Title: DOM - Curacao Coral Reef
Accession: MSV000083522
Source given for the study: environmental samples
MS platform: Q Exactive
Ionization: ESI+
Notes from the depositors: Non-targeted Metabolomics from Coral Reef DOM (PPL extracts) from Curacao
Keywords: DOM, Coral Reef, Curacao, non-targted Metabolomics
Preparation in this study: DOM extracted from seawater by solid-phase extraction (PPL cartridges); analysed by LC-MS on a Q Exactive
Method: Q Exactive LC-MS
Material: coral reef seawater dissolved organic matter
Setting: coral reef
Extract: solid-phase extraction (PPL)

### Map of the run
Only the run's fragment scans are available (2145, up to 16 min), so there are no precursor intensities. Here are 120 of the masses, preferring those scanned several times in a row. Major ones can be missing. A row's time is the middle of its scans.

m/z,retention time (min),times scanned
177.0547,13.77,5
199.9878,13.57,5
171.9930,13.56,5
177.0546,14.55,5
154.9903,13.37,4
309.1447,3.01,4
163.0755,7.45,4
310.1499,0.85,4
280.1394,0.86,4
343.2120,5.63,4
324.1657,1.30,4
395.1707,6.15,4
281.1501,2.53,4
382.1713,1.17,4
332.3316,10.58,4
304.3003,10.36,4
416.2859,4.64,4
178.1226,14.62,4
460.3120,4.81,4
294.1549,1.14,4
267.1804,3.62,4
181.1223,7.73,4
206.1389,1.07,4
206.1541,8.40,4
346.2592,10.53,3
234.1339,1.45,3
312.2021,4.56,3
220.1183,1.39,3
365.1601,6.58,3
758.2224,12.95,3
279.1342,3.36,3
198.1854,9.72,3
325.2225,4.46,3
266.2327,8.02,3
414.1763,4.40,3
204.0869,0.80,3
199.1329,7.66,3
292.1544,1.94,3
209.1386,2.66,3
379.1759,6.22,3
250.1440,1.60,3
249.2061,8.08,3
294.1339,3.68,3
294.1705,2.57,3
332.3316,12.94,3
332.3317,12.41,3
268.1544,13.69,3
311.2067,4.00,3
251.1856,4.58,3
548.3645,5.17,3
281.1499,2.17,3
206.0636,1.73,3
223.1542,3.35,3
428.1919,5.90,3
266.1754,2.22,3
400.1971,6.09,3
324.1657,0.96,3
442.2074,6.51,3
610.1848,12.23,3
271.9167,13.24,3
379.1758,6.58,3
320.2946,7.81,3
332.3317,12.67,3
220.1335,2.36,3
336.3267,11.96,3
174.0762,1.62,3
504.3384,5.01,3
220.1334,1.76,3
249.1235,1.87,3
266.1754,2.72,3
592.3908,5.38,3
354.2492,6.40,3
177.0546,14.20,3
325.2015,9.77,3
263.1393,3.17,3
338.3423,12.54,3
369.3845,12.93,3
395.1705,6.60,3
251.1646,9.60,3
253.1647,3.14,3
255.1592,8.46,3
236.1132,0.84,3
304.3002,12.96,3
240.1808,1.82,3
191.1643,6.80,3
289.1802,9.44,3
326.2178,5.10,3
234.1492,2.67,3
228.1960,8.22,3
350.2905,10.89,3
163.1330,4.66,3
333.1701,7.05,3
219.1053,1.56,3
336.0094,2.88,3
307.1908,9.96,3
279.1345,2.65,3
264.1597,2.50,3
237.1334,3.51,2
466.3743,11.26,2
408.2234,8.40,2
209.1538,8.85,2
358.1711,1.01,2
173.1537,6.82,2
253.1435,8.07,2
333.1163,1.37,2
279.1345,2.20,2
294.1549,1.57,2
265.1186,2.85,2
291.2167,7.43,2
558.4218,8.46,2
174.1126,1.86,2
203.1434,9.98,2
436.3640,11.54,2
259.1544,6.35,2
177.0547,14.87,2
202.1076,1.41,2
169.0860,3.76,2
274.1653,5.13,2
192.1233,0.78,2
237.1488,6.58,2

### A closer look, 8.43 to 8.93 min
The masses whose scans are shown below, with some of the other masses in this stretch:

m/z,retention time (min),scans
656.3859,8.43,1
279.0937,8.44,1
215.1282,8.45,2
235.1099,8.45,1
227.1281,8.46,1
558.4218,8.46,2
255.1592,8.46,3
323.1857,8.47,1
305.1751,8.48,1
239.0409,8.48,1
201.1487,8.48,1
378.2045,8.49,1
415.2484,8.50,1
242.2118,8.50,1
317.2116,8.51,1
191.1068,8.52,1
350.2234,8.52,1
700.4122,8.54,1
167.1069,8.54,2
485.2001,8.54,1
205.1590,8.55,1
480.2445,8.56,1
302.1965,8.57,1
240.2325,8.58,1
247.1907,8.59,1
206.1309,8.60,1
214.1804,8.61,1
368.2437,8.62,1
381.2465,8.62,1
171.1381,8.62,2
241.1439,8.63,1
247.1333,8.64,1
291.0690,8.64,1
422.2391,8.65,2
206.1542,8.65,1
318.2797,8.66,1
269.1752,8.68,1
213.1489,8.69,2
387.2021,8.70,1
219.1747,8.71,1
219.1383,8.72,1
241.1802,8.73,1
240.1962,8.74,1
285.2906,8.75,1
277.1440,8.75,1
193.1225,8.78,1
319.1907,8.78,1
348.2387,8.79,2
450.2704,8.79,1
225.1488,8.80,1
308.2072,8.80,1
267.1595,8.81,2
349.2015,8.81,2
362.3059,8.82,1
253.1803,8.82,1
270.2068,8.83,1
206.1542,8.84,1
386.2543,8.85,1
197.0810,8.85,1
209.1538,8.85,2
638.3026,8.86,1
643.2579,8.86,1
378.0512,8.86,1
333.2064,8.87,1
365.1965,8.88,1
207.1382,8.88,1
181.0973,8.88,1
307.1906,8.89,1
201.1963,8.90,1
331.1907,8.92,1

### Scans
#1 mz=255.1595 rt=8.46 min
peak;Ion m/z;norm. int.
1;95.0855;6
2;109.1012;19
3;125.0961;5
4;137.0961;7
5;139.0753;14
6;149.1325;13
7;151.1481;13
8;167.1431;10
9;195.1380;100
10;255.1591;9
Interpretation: Ion formula C14H23O4+; adduct and structure open. Estimated probability 0.99.
Peak formulas, by exact mass:
95.0855 C7H11+
109.1012 C8H13+
125.0961 C8H13O+
137.0961 C9H13O+
139.0753 C8H11O2+
149.1325 C11H17+
151.1481 C11H19+
167.1431 C11H19O+ (C3H4O3 lost)
195.1380 C12H19O2+ (C2H4O2 lost)
255.1591 C14H23O4+ (precursor)

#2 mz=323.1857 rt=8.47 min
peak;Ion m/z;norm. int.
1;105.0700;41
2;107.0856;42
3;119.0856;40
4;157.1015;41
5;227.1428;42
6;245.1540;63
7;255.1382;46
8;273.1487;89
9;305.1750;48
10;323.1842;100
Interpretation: C18H27O5+; most likely C18H26O5 as [M+H]+. No structure assigned. Estimated probability 0.88.
Peak formulas, by exact mass:
105.0700 C8H9+
107.0856 C8H11+
119.0856 C9H11+
157.1015 C12H13+
227.1428 C16H19O+
245.1540 C16H21O2+ (C2H6O3 lost)
255.1382 C17H19O2+
273.1487 C17H21O3+
305.1750 C18H25O4+ (H2O lost)
323.1842 C18H27O5+ (precursor)

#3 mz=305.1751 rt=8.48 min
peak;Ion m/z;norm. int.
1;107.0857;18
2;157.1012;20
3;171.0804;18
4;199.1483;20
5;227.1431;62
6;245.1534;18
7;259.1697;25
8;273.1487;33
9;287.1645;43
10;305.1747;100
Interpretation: Ion formula C18H25O4+; adduct and structure open. Estimated probability 1.00.
Peak formulas, by exact mass:
107.0857 C8H11+
157.1012 C12H13+
171.0804 C12H11O+
199.1483 C15H19+
227.1431 C16H19O+ (C2H6O3 lost)
245.1534 C16H21O2+ (C2H4O2 lost)
259.1697 C17H23O2+ (CH2O2 lost)
273.1487 C17H21O3+ (CH4O lost)
287.1645 C18H23O3+ (H2O lost)
305.1747 C18H25O4+ (precursor)

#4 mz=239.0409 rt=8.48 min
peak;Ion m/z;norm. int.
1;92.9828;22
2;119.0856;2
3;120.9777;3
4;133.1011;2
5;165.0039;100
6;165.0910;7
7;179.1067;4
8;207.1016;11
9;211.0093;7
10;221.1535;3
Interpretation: Ion formula C8H15O4S2+; adduct and structure open. This ion alone may not settle the call. Estimated probability 0.93.
Peak formulas, by exact mass:
92.9828 C2H5S2+
165.0039 C5H9O2S2+ (C3H6O2 lost)
211.0093 C6H11O4S2+ (C2H4 lost)

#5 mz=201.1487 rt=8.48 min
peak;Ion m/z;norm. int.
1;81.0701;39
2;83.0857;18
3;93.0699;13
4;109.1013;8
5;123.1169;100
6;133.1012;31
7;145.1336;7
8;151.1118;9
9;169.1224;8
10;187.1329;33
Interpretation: C11H21O3+; most likely C11H20O3 as [M+H]+. No structure assigned. Estimated probability 0.99. Class: Fatty Acyls.
Possible structures for C11H20O3 [M+H]+ (probability):
Methyl 9-oxodecanoate, COC(=O)CCCCCCCC(C)=O (0.43)
methyl (2S,4S,6R)-2,4,6-trimethyl-7-oxoheptanoate, COC(=O)C(C)CC(C)CC(C)C=O (0.05)
not listed (0.52)
Peak formulas, by exact mass:
81.0701 C6H9+
83.0857 C6H11+
93.0699 C7H9+
109.1013 C8H13+ (C3H8O3 lost)
123.1169 C9H15+ (C2H6O3 lost)
133.1012 C10H13+
151.1118 C10H15O+
169.1224 C10H17O2+ (CH4O lost)
187.1329 C10H19O3+ (CH2 lost)

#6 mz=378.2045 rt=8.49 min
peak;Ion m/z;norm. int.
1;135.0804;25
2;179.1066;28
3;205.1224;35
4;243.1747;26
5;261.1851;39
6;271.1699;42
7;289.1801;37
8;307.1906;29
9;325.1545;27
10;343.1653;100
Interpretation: Tentative composition C18H33ClNO5+. Estimated probability 0.76.
Peak formulas, by exact mass:
135.0804 C9H11O+
179.1066 C11H15O2+
205.1224 C13H17O2+
243.1747 C17H23O+
261.1851 C17H25O2+

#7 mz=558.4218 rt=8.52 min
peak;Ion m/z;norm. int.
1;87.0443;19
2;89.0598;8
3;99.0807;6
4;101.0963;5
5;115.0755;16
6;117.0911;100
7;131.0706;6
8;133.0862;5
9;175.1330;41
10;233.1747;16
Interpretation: Tentatively PPG (9), CC(O)COC(C)COC(C)COC(C)COC(C)COC(C)COC(C)COC(C)COC(C)CO (C27H56O10, [M+NH4]+). Estimated probability 0.65. Class: Organooxygen compounds.
Possible structures for C27H56O10 [M+NH4]+ (probability):
PPG (9), CC(O)COC(C)COC(C)COC(C)COC(C)COC(C)COC(C)COC(C)COC(C)CO (0.65)
not listed (0.35)
Peak formulas, by exact mass:
87.0443 C4H7O2+
89.0598 C4H9O2+
99.0807 C6H11O+
101.0963 C6H13O+
115.0755 C6H11O2+
117.0911 C6H13O2+
131.0706 C6H11O3+
133.0862 C6H13O3+
175.1330 C9H19O3+
233.1747 C12H25O4+

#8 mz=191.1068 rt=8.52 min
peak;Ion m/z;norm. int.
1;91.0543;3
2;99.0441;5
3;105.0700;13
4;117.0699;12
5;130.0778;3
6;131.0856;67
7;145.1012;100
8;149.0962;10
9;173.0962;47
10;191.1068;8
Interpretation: Ion formula C12H15O2+; adduct and structure open. Estimated probability 1.00.
Peak formulas, by exact mass:
99.0441 C5H7O2+ (C7H8 lost)
105.0700 C8H9+ (C4H6O2 lost)
117.0699 C9H9+ (C3H6O2 lost)
131.0856 C10H11+ (C2H4O2 lost)
145.1012 C11H13+ (CH2O2 lost)
149.0962 C10H13O+ (C2H2O lost)
173.0962 C12H13O+ (H2O lost)
191.1068 C12H15O2+ (precursor)

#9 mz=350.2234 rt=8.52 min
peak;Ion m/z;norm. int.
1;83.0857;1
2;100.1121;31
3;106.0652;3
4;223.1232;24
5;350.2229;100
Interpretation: Tentative composition C22H28N3O+. Estimated probability 0.79.
Peak formulas, by exact mass:
100.1121 C6H14N+
106.0652 C7H8N+
223.1232 C15H15N2+
350.2229 C22H28N3O+ (precursor)

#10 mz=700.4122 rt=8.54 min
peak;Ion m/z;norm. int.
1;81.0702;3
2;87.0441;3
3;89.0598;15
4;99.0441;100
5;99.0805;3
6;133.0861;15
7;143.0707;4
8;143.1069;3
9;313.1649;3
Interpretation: C32H62NO15+; most likely C32H58O15 as [M+NH4]+. No structure assigned. Estimated probability 0.99. Class: Carboxylic acids and derivatives.
Peak formulas, by exact mass:
89.0598 C4H9O2+
99.0441 C5H7O2+
133.0861 C6H13O3+
143.0707 C7H11O3+

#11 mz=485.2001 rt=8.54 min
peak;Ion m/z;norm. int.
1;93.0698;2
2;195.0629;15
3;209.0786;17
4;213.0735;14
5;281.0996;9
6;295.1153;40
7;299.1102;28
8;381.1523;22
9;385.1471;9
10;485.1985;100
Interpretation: C21H34NaO11+; most likely C21H34O11 as [M+Na]+. No structure assigned. Estimated probability 0.98. Class: Carboxylic acids and derivatives.
Possible structures for C21H34O11 [M+Na]+ (probability):
COC(=O)CC(C)OC(=O)CC(C)OC(=O)CC(C)OC(=O)CC(C)OC(=O)CC(C)O (in silico) (0.23)
not listed (0.77)
Peak formulas, by exact mass:
93.0698 C7H9+
195.0629 C8H12NaO4+
209.0786 C9H14NaO4+
213.0735 C8H14NaO5+
281.0996 C12H18NaO6+
295.1153 C13H20NaO6+
299.1102 C12H20NaO7+
381.1523 C17H26NaO8+
385.1471 C16H26NaO9+
485.1985 C21H34NaO11+ (precursor)

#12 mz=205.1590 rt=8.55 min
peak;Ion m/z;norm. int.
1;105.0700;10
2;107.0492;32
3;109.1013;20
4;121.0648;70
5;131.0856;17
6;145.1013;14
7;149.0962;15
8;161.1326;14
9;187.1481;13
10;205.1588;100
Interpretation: Ion formula C14H21O+; adduct and structure open. Estimated probability 1.00.
Peak formulas, by exact mass:
105.0700 C8H9+
107.0492 C7H7O+ (C7H14 lost)
109.1013 C8H13+ (C6H8O lost)
121.0648 C8H9O+ (C6H12 lost)
131.0856 C10H11+ (C4H10O lost)
145.1013 C11H13+ (C3H8O lost)
149.0962 C10H13O+ (C4H8 lost)
161.1326 C12H17+ (C2H4O lost)
187.1481 C14H19+ (H2O lost)
205.1588 C14H21O+ (precursor)

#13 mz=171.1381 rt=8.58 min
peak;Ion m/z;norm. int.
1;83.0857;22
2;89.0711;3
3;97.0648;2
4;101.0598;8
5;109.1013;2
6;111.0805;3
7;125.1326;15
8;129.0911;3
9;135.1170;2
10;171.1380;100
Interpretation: C10H19O2+; most likely C10H18O2 as [M+H]+. No structure assigned. Estimated probability 0.96. Class: Lactones.
Peak formulas, by exact mass:
83.0857 C6H11+ (C4H8O2 lost)
97.0648 C6H9O+ (C4H10O lost)
101.0598 C5H9O2+ (C5H10 lost)
109.1013 C8H13+ (C2H6O2 lost)
111.0805 C7H11O+ (C3H8O lost)
125.1326 C9H17+ (CH2O2 lost)
129.0911 C7H13O2+ (C3H6 lost)
135.1170 C10H15+ (2 H2O lost)
171.1380 C10H19O2+ (precursor)

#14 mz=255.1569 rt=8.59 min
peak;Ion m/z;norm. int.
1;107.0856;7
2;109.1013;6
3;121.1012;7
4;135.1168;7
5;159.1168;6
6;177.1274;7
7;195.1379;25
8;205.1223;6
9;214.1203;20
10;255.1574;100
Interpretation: C12H24NaO4+; most likely C12H24O4 as [M+Na]+. No structure assigned. This ion alone may not settle the call. Estimated probability 0.92.
Peak formulas, by exact mass:
107.0856 C8H11+
109.1013 C8H13+
121.1012 C9H13+
135.1168 C10H15+
159.1168 C12H15+
177.1274 C12H17O+
195.1379 C12H19O2+
255.1574 C12H24NaO4+ (precursor)

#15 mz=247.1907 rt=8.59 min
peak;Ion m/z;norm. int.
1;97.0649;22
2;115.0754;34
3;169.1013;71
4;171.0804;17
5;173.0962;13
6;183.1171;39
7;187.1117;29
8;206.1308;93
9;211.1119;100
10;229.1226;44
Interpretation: Ion formula C13H27O4+; adduct and structure open. This scan alone may not settle the call. Some main peaks are unassigned, so the spectrum may be mixed.

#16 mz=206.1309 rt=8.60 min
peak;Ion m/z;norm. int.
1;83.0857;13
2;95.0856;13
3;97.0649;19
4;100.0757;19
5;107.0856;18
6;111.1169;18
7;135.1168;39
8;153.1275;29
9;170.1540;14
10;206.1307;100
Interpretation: Tentative composition C10H21ClNO+. Estimated probability 0.80.
Peak formulas, by exact mass:
83.0857 C6H11+
95.0856 C7H11+
97.0649 C6H9O+
100.0757 C5H10NO+
107.0856 C8H11+
111.1169 C8H15+ (C2H6ClNO lost)
170.1540 C10H20NO+ (HCl lost)
206.1307 C10H21ClNO+ (precursor)

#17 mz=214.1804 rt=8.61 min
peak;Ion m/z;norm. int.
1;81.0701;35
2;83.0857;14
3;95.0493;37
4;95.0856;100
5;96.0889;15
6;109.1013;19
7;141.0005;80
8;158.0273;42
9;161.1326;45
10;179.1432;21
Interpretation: Ion formula C12H24NO2+; adduct and structure open. Estimated probability 0.91.
Peak formulas, by exact mass:
81.0701 C6H9+
83.0857 C6H11+
95.0493 C6H7O+
95.0856 C7H11+
109.1013 C8H13+
161.1326 C12H17+ (2 H2O + NH3 lost)
179.1432 C12H19O+ (H2O + NH3 lost)

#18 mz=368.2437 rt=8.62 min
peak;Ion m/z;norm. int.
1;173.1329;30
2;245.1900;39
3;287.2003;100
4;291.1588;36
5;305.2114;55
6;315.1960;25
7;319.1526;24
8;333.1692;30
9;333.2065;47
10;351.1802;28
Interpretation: C20H34NO5+; most likely C20H30O5 as [M+NH4]+. No structure assigned. Estimated probability 0.98.
Peak formulas, by exact mass:
173.1329 C13H17+
245.1900 C17H25O+
287.2003 C19H27O2+
291.1588 C17H23O4+
305.2114 C19H29O3+ (CH5NO2 lost)
315.1960 C20H27O3+ (2 H2O + NH3 lost)
333.2065 C20H29O4+ (H2O + NH3 lost)

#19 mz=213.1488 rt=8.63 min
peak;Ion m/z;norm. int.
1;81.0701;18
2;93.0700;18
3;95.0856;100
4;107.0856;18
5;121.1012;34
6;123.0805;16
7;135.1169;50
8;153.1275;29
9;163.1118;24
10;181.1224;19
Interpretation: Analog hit: Methyl jasmonate | CCC=CCC1C(=O)CCC1CC(=O)OC | [M+H]+ | delta -12.0000 | -C. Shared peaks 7, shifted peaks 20. That gives C12H20O3 ([M+H]+). The formula is firmer than the structure.
Peak formulas, by exact mass:
81.0701 C6H9+
93.0700 C7H9+
95.0856 C7H11+
107.0856 C8H11+
121.1012 C9H13+ (C3H8O3 lost)
123.0805 C8H11O+ (C4H10O2 lost)
135.1169 C10H15+ (C2H6O3 lost)
153.1275 C10H17O+ (C2H4O2 lost)
163.1118 C11H15O+
181.1224 C11H17O2+ (CH4O lost)

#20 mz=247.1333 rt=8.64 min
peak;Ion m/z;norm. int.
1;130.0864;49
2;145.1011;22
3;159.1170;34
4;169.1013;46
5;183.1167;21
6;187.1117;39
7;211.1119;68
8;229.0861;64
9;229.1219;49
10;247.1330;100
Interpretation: Ion formula C15H19O3+; adduct and structure open. Estimated probability 1.00.
Peak formulas, by exact mass:
145.1011 C11H13+
159.1170 C12H15+ (C3H4O3 lost)
169.1013 C13H13+ (C2H6O3 lost)
183.1167 C14H15+ (CH2O2 + H2O lost)
187.1117 C13H15O+ (C2H4O2 lost)
211.1119 C15H15O+ (2 H2O lost)
229.1219 C15H17O2+ (H2O lost)
247.1330 C15H19O3+ (precursor)

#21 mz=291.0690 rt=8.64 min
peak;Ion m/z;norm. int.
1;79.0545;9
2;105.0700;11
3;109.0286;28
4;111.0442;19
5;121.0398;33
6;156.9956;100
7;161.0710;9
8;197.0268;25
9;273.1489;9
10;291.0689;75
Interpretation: Tentatively 4-((4-(Allyloxy)phenyl)sulfonyl)phenol, C=CCOc1ccc(S(=O)(=O)c2ccc(O)cc2)cc1 or a related isomer (C15H14O4S, [M+H]+). Estimated probability 0.55.
Possible structures for C15H14O4S [M+H]+ (probability):
4-((4-(Allyloxy)phenyl)sulfonyl)phenol, C=CCOc1ccc(S(=O)(=O)c2ccc(O)cc2)cc1 (0.18)
4-(4-hydroxyphenyl)sulfonyl-2-prop-2-enylphenol, C=CCc1cc(S(=O)(=O)c2ccc(O)cc2)ccc1O (0.10)
not listed (0.72)
Peak formulas, by exact mass:
79.0545 C6H7+
105.0700 C8H9+
109.0286 C6H5O2+
111.0442 C6H7O2+
156.9956 C6H5O3S+
197.0268 C9H9O3S+ (C6H6O lost)
291.0689 C15H15O4S+ (precursor)

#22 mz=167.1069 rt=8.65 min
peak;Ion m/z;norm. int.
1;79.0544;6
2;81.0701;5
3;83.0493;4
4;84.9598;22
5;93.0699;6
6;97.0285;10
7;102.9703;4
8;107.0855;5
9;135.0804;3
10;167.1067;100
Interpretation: Ion formula C10H15O2+; adduct and structure open. Estimated probability 1.00.
Possible structures for C10H14O2 [M+H]+ (probability):
6-Pentyl-2H-pyran-2-one, CCCCCc1cccc(=O)o1 (0.27)
not listed (0.73)
Peak formulas, by exact mass:
79.0544 C6H7+ (C4H8O2 lost)
81.0701 C6H9+ (C4H6O2 lost)
83.0493 C5H7O+ (C5H8O lost)
93.0699 C7H9+ (C3H6O2 lost)
97.0285 C5H5O2+ (C5H10 lost)
107.0855 C8H11+ (C2H4O2 lost)
135.0804 C9H11O+ (CH4O lost)
167.1067 C10H15O2+ (precursor)

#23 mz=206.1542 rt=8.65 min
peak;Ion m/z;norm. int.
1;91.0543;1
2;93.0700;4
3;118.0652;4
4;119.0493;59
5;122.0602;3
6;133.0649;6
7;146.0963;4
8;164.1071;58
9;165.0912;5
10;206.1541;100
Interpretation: C13H20NO+; most likely C13H19NO as [M+H]+. No structure assigned. Estimated probability 0.93. Class: Benzene and substituted derivatives.
Peak formulas, by exact mass:
93.0700 C7H9+
118.0652 C8H8N+ (C5H12O lost)
119.0493 C8H7O+ (C5H13N lost)
122.0602 C7H8NO+ (C6H12 lost)
133.0649 C9H9O+ (C4H11N lost)
146.0963 C10H12N+ (C3H8O lost)
164.1071 C10H14NO+ (C3H6 lost)
206.1541 C13H20NO+ (precursor)

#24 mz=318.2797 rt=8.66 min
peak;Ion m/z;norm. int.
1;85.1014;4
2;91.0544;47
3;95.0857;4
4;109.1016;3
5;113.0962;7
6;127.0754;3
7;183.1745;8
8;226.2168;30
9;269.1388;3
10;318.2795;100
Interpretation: C21H36NO+; most likely C21H36NO as [M]+. No structure assigned. Estimated probability 0.83. Class: Benzene and substituted derivatives.
Possible structures for C21H36NO [M]+ (probability):
CCCCCCC(=O)CCCCC[N+](C)(C)Cc1ccccc1 (in silico) (0.18)
not listed (0.82)
Peak formulas, by exact mass:
85.1014 C6H13+
91.0544 C7H7+
95.0857 C7H11+
109.1016 C8H13+
113.0962 C7H13O+
183.1745 C12H23O+
226.2168 C14H28NO+ (C7H8 lost)
318.2795 C21H36NO+ (precursor)

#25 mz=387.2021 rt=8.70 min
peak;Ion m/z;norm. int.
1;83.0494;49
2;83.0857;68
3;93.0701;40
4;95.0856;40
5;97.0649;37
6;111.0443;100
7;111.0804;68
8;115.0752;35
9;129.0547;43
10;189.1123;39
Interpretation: Tentative formulas, best first: C19H31O8+ 0.90. Assuming C19H31O8+: assigned product ions: 189.1123 C9H17O4+, 129.0547 C6H9O3+, 115.0752 C6H11O2+, 111.0804 C7H11O+, 111.0443 C6H7O2+, 97.0649 C6H9O+, 95.0856 C7H11+, 93.0701 C7H9+, 83.0857 C6H11+, 83.0494 C5H7O+.

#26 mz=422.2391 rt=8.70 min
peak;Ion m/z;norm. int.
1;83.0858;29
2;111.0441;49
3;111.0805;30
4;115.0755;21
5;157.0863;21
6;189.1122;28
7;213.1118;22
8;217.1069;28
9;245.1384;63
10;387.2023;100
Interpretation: C19H36NO9+; most likely C19H32O9 as [M+NH4]+. No structure assigned. Estimated probability 0.99.
Peak formulas, by exact mass:
83.0858 C6H11+
111.0441 C6H7O2+
111.0805 C7H11O+
115.0755 C6H11O2+
157.0863 C8H13O3+
189.1122 C9H17O4+
213.1118 C11H17O4+
217.1069 C10H17O5+
245.1384 C12H21O5+
387.2023 C19H31O8+ (H2O + NH3 lost)

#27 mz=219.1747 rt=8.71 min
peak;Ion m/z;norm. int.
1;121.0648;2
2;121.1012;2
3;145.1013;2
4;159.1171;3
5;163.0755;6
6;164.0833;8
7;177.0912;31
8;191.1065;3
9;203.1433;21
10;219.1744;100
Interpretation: Ion formula C15H23O+; adduct and structure open.

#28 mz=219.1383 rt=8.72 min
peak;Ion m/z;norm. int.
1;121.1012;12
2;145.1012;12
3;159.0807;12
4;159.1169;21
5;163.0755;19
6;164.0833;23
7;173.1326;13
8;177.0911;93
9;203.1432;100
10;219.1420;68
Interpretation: Ion formula C14H19O2+; adduct and structure open. Estimated probability 0.99.
Peak formulas, by exact mass:
121.1012 C9H13+ (C5H6O2 lost)
145.1012 C11H13+ (C3H6O2 lost)
159.0807 C11H11O+ (C3H8O lost)
159.1169 C12H15+ (C2H4O2 lost)
163.0755 C10H11O2+ (C4H8 lost)
164.0833 C10H12O2+•
173.1326 C13H17+ (CH2O2 lost)
177.0911 C11H13O2+ (C3H6 lost)

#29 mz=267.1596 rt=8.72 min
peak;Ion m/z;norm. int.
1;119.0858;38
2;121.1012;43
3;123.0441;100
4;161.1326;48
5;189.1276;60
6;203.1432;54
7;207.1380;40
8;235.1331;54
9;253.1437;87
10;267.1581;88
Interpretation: Ion formula C15H23O4+; adduct and structure open. Estimated probability 1.00.
Peak formulas, by exact mass:
119.0858 C9H11+
121.1012 C9H13+
123.0441 C7H7O2+
161.1326 C12H17+
189.1276 C13H17O+ (C2H6O3 lost)
203.1432 C14H19O+ (CH2O2 + H2O lost)
207.1380 C13H19O2+ (C2H4O2 lost)
235.1331 C14H19O3+ (CH4O lost)
253.1437 C14H21O4+ (CH2 lost)
267.1581 C15H23O4+ (precursor)

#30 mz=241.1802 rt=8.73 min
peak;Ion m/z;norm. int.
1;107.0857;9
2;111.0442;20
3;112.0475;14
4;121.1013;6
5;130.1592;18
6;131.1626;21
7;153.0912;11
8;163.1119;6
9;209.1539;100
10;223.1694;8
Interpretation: C14H25O3+; most likely C14H24O3 as [M+H]+. No structure assigned. Estimated probability 0.81.
Peak formulas, by exact mass:
107.0857 C8H11+
111.0442 C6H7O2+
121.1013 C9H13+
153.0912 C9H13O2+ (C5H12O lost)
163.1119 C11H15O+
209.1539 C13H21O2+ (CH4O lost)
223.1694 C14H23O2+ (H2O lost)

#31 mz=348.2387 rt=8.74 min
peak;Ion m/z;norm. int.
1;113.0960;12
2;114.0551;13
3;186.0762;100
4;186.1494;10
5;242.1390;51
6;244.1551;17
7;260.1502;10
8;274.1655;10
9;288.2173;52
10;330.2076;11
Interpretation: Tentative composition C17H34NO6+. Estimated probability 0.52.
Peak formulas, by exact mass:
113.0960 C7H13O+
114.0551 C5H8NO2+
186.0762 C8H12NO4+
186.1494 C10H20NO2+
244.1551 C12H22NO4+
260.1502 C12H22NO5+ (C5H12O lost)
274.1655 C13H24NO5+ (C4H10O lost)
288.2173 C15H30NO4+ (C2H4O2 lost)

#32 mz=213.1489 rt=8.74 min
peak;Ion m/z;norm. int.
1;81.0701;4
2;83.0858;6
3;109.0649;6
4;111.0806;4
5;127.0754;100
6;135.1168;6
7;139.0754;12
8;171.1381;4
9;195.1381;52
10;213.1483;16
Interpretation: Ion formula C12H21O3+; adduct and structure open. Estimated probability 1.00.
Peak formulas, by exact mass:
81.0701 C6H9+
83.0858 C6H11+
109.0649 C7H9O+
111.0806 C7H11O+
127.0754 C7H11O2+ (C5H10O lost)
135.1168 C10H15+ (C2H6O3 lost)
139.0754 C8H11O2+ (C4H10O lost)
171.1381 C10H19O2+ (C2H2O lost)
195.1381 C12H19O2+ (H2O lost)
213.1483 C12H21O3+ (precursor)

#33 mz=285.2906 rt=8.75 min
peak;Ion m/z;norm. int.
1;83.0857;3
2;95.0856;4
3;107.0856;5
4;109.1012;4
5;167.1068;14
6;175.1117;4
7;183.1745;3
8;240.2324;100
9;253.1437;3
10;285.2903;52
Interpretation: [M+H]+ of C17H36N2O; probably N-[3-(Dimethylamino)propyl]dodecanamide, CCCCCCCCCCCC(=O)NCCCN(C)C or a near isomer. Estimated probability 0.73.
Peak formulas, by exact mass:
95.0856 C7H11+
107.0856 C8H11+
240.2324 C15H30NO+ (C2H7N lost)
285.2903 C17H37N2O+ (precursor)

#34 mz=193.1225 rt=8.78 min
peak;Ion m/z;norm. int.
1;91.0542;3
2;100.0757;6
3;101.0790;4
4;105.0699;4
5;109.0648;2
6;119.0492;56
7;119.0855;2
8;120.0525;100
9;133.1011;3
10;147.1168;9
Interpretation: Ion formula C12H17O2+; adduct and structure open.

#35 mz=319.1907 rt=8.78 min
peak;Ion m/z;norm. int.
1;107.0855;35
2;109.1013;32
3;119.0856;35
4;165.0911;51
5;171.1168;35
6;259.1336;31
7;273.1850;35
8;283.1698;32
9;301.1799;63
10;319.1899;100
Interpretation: Ion formula C19H27O4+; adduct and structure open. Estimated probability 0.99.
Peak formulas, by exact mass:
107.0855 C8H11+
109.1013 C8H13+
119.0856 C9H11+
165.0911 C10H13O2+
171.1168 C13H15+
259.1336 C16H19O3+ (C3H8O lost)
273.1850 C18H25O2+ (CH2O2 lost)
283.1698 C19H23O2+ (2 H2O lost)
301.1799 C19H25O3+ (H2O lost)
319.1899 C19H27O4+ (precursor)

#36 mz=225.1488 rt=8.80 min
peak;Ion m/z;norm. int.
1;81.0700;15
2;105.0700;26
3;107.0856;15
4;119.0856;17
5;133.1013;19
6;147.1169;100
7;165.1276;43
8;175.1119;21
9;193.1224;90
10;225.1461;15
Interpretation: Ion formula C13H21O3+; adduct and structure open. Estimated probability 1.00.
Possible structures for C13H20O3 [M+H]+ (probability):
Methyl jasmonate, CCC=CCC1C(=O)CCC1CC(=O)OC (0.19)
not listed (0.81)
Peak formulas, by exact mass:
81.0700 C6H9+
105.0700 C8H9+
107.0856 C8H11+
119.0856 C9H11+
133.1013 C10H13+ (C3H8O3 lost)
147.1169 C11H15+ (C2H6O3 lost)
165.1276 C11H17O+ (C2H4O2 lost)
175.1119 C12H15O+
193.1224 C12H17O2+ (CH4O lost)
225.1461 C13H21O3+ (precursor)

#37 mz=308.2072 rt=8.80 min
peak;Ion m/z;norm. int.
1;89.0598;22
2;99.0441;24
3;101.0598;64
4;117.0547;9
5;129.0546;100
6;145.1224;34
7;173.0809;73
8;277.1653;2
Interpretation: C14H30NO6+; most likely C14H26O6 as [M+NH4]+. No structure assigned. Estimated probability 0.99.
Possible structures for C14H26O6 [M+NH4]+ (probability):
CCCCOCCOCCOC(=O)CCCC(=O)OC (in silico) (0.14)
6-[2-(2-butoxyethoxy)ethoxy]-6-oxohexanoic acid, CCCCOCCOCCOC(=O)CCCCC(=O)O (0.05)
not listed (0.81)
Peak formulas, by exact mass:
89.0598 C4H9O2+
99.0441 C5H7O2+
101.0598 C5H9O2+
117.0547 C5H9O3+
129.0546 C6H9O3+
145.1224 C8H17O2+

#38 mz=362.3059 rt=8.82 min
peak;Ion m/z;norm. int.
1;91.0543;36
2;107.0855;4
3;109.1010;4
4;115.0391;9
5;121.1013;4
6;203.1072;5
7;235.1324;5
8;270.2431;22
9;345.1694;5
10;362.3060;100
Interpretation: Tentative composition C23H40NO2+. Estimated probability 0.88.
Peak formulas, by exact mass:
91.0543 C7H7+
107.0855 C8H11+
109.1010 C8H13+
121.1013 C9H13+
270.2431 C16H32NO2+ (C7H8 lost)
362.3060 C23H40NO2+ (precursor)

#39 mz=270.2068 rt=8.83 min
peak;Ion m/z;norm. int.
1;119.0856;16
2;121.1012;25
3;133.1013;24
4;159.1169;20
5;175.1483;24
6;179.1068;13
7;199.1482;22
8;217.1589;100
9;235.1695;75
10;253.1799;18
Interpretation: C15H28NO3+; most likely C15H24O3 as [M+NH4]+. No structure assigned. Estimated probability 1.00.
Peak formulas, by exact mass:
119.0856 C9H11+
121.1012 C9H13+
133.1013 C10H13+
159.1169 C12H15+
175.1483 C13H19+
199.1482 C15H19+
217.1589 C15H21O+ (2 H2O + NH3 lost)
235.1695 C15H23O2+ (H2O + NH3 lost)
253.1799 C15H25O3+ (NH3 lost)

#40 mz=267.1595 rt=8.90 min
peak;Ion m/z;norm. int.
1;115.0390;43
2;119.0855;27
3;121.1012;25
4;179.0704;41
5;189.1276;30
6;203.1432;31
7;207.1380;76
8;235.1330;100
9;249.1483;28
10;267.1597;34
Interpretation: Ion formula C15H23O4+; adduct and structure open. Estimated probability 1.00.
Peak formulas, by exact mass:
115.0390 C5H7O3+
119.0855 C9H11+
121.1012 C9H13+
179.0704 C10H11O3+ (C5H12O lost)
189.1276 C13H17O+ (C2H6O3 lost)
203.1432 C14H19O+ (CH2O2 + H2O lost)
207.1380 C13H19O2+ (C2H4O2 lost)
235.1330 C14H19O3+ (CH4O lost)
249.1483 C15H21O3+ (H2O lost)
267.1597 C15H23O4+ (precursor)

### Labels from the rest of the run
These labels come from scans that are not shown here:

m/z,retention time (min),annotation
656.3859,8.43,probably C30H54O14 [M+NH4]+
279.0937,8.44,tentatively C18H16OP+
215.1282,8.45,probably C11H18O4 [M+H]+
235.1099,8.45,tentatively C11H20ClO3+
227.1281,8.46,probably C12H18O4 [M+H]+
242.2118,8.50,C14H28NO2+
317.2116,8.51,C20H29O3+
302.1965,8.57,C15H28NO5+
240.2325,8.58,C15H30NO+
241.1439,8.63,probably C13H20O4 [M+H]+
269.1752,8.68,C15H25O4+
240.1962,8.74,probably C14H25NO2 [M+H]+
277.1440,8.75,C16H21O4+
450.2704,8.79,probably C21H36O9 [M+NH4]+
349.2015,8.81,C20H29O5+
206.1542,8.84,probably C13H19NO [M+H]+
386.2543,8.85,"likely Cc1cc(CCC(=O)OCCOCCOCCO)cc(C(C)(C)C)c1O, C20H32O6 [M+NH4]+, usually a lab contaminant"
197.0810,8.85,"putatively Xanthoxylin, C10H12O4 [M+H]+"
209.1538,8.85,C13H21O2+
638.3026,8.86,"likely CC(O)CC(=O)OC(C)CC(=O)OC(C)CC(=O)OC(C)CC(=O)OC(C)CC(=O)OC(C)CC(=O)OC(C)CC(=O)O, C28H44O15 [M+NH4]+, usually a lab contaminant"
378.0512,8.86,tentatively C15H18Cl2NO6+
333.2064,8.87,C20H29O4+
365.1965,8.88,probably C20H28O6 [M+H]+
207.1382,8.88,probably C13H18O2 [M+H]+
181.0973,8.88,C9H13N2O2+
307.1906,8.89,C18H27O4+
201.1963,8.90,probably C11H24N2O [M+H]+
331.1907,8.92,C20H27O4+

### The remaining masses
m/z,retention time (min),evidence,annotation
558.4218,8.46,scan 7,"tentatively PPG (9), C27H56O10 [M+NH4]+, usually a lab contaminant"
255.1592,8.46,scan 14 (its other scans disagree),probably C12H24O4 [M+Na]+
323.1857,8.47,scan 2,probably C18H26O5 [M+H]+
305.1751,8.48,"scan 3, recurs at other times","C18H25O4+ (perhaps background, or a peak's tail)"
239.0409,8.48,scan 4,probably C8H15O4S2+
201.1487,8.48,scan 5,probably C11H20O3 [M+H]+
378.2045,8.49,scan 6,tentatively C18H33ClNO5+
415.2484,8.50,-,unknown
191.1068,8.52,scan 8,C12H15O2+
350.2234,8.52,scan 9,tentatively C22H28N3O+
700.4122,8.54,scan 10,probably C32H58O15 [M+NH4]+
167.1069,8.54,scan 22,C10H15O2+
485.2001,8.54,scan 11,probably C21H34O11 [M+Na]+
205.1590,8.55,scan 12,C14H21O+
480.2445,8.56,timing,probably [M+NH4]+ of the molecule that gives 485.2001 (C21H34O11)
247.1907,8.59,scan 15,probably C13H27O4+ (the spectrum may be mixed)
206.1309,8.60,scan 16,tentatively C10H21ClNO+
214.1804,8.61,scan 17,C12H24NO2+
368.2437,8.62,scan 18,probably C20H30O5 [M+NH4]+
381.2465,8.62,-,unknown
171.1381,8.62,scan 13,probably C10H18O2 [M+H]+
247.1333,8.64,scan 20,C15H19O3+
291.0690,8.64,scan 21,"tentatively 4-((4-(Allyloxy)phenyl)sulfonyl)phenol or an isomer, C15H14O4S [M+H]+, usually a lab contaminant"
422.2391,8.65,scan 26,probably C19H32O9 [M+NH4]+
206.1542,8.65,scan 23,probably C13H19NO [M+H]+
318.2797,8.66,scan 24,probably C21H36NO [M]+
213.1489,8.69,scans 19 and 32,probably C12H20O3 [M+H]+
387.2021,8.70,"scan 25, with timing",probably [M+H-H2O]+ of the molecule that gives 422.2391 (C19H32O9)
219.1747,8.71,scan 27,probably C15H23O+
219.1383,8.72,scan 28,C14H19O2+
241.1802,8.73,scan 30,probably C14H24O3 [M+H]+
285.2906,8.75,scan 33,"likely N-[3-(Dimethylamino)propyl]dodecanamide or an isomer, C17H36N2O [M+H]+, usually a lab contaminant"
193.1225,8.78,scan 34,probably C12H17O2+
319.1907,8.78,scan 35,C19H27O4+
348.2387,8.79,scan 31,tentatively C17H34NO6+
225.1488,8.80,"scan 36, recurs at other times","C13H21O3+ (perhaps background, or a peak's tail)"
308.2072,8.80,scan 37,probably C14H26O6 [M+NH4]+
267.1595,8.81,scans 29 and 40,C15H23O4+
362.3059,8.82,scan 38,tentatively C23H40NO2+
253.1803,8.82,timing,probably [M+H]+ of the molecule that gives 270.2068 (C15H24O3)
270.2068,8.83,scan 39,probably C15H24O3 [M+NH4]+
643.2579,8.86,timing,"probably [M+Na]+ of the molecule that gives 638.3026 (C28H44O15), usually a lab contaminant"

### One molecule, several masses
- At 8.54 min, 2 masses probably come from one molecule, C21H34O11: 485.2001 [M+Na]+ and 480.2445 [M+NH4]+.
- At 8.65 min, 2 masses probably come from one molecule, C19H32O9: 422.2391 [M+NH4]+ and 387.2021 [M+H-H2O]+.
- At 8.83 min, 2 masses probably come from one molecule, C15H24O3: 270.2068 [M+NH4]+ and 253.1803 [M+H]+.
- At 8.86 min, 2 masses probably come from one molecule, likely CC(O)CC(=O)OC(C)CC(=O)OC(C)CC(=O)OC(C)CC(=O)OC(C)CC(=O)OC(C)CC(=O)OC(C)CC(=O)O (C28H44O15), usually a lab contaminant: 638.3026 [M+NH4]+ and 643.2579 [M+Na]+.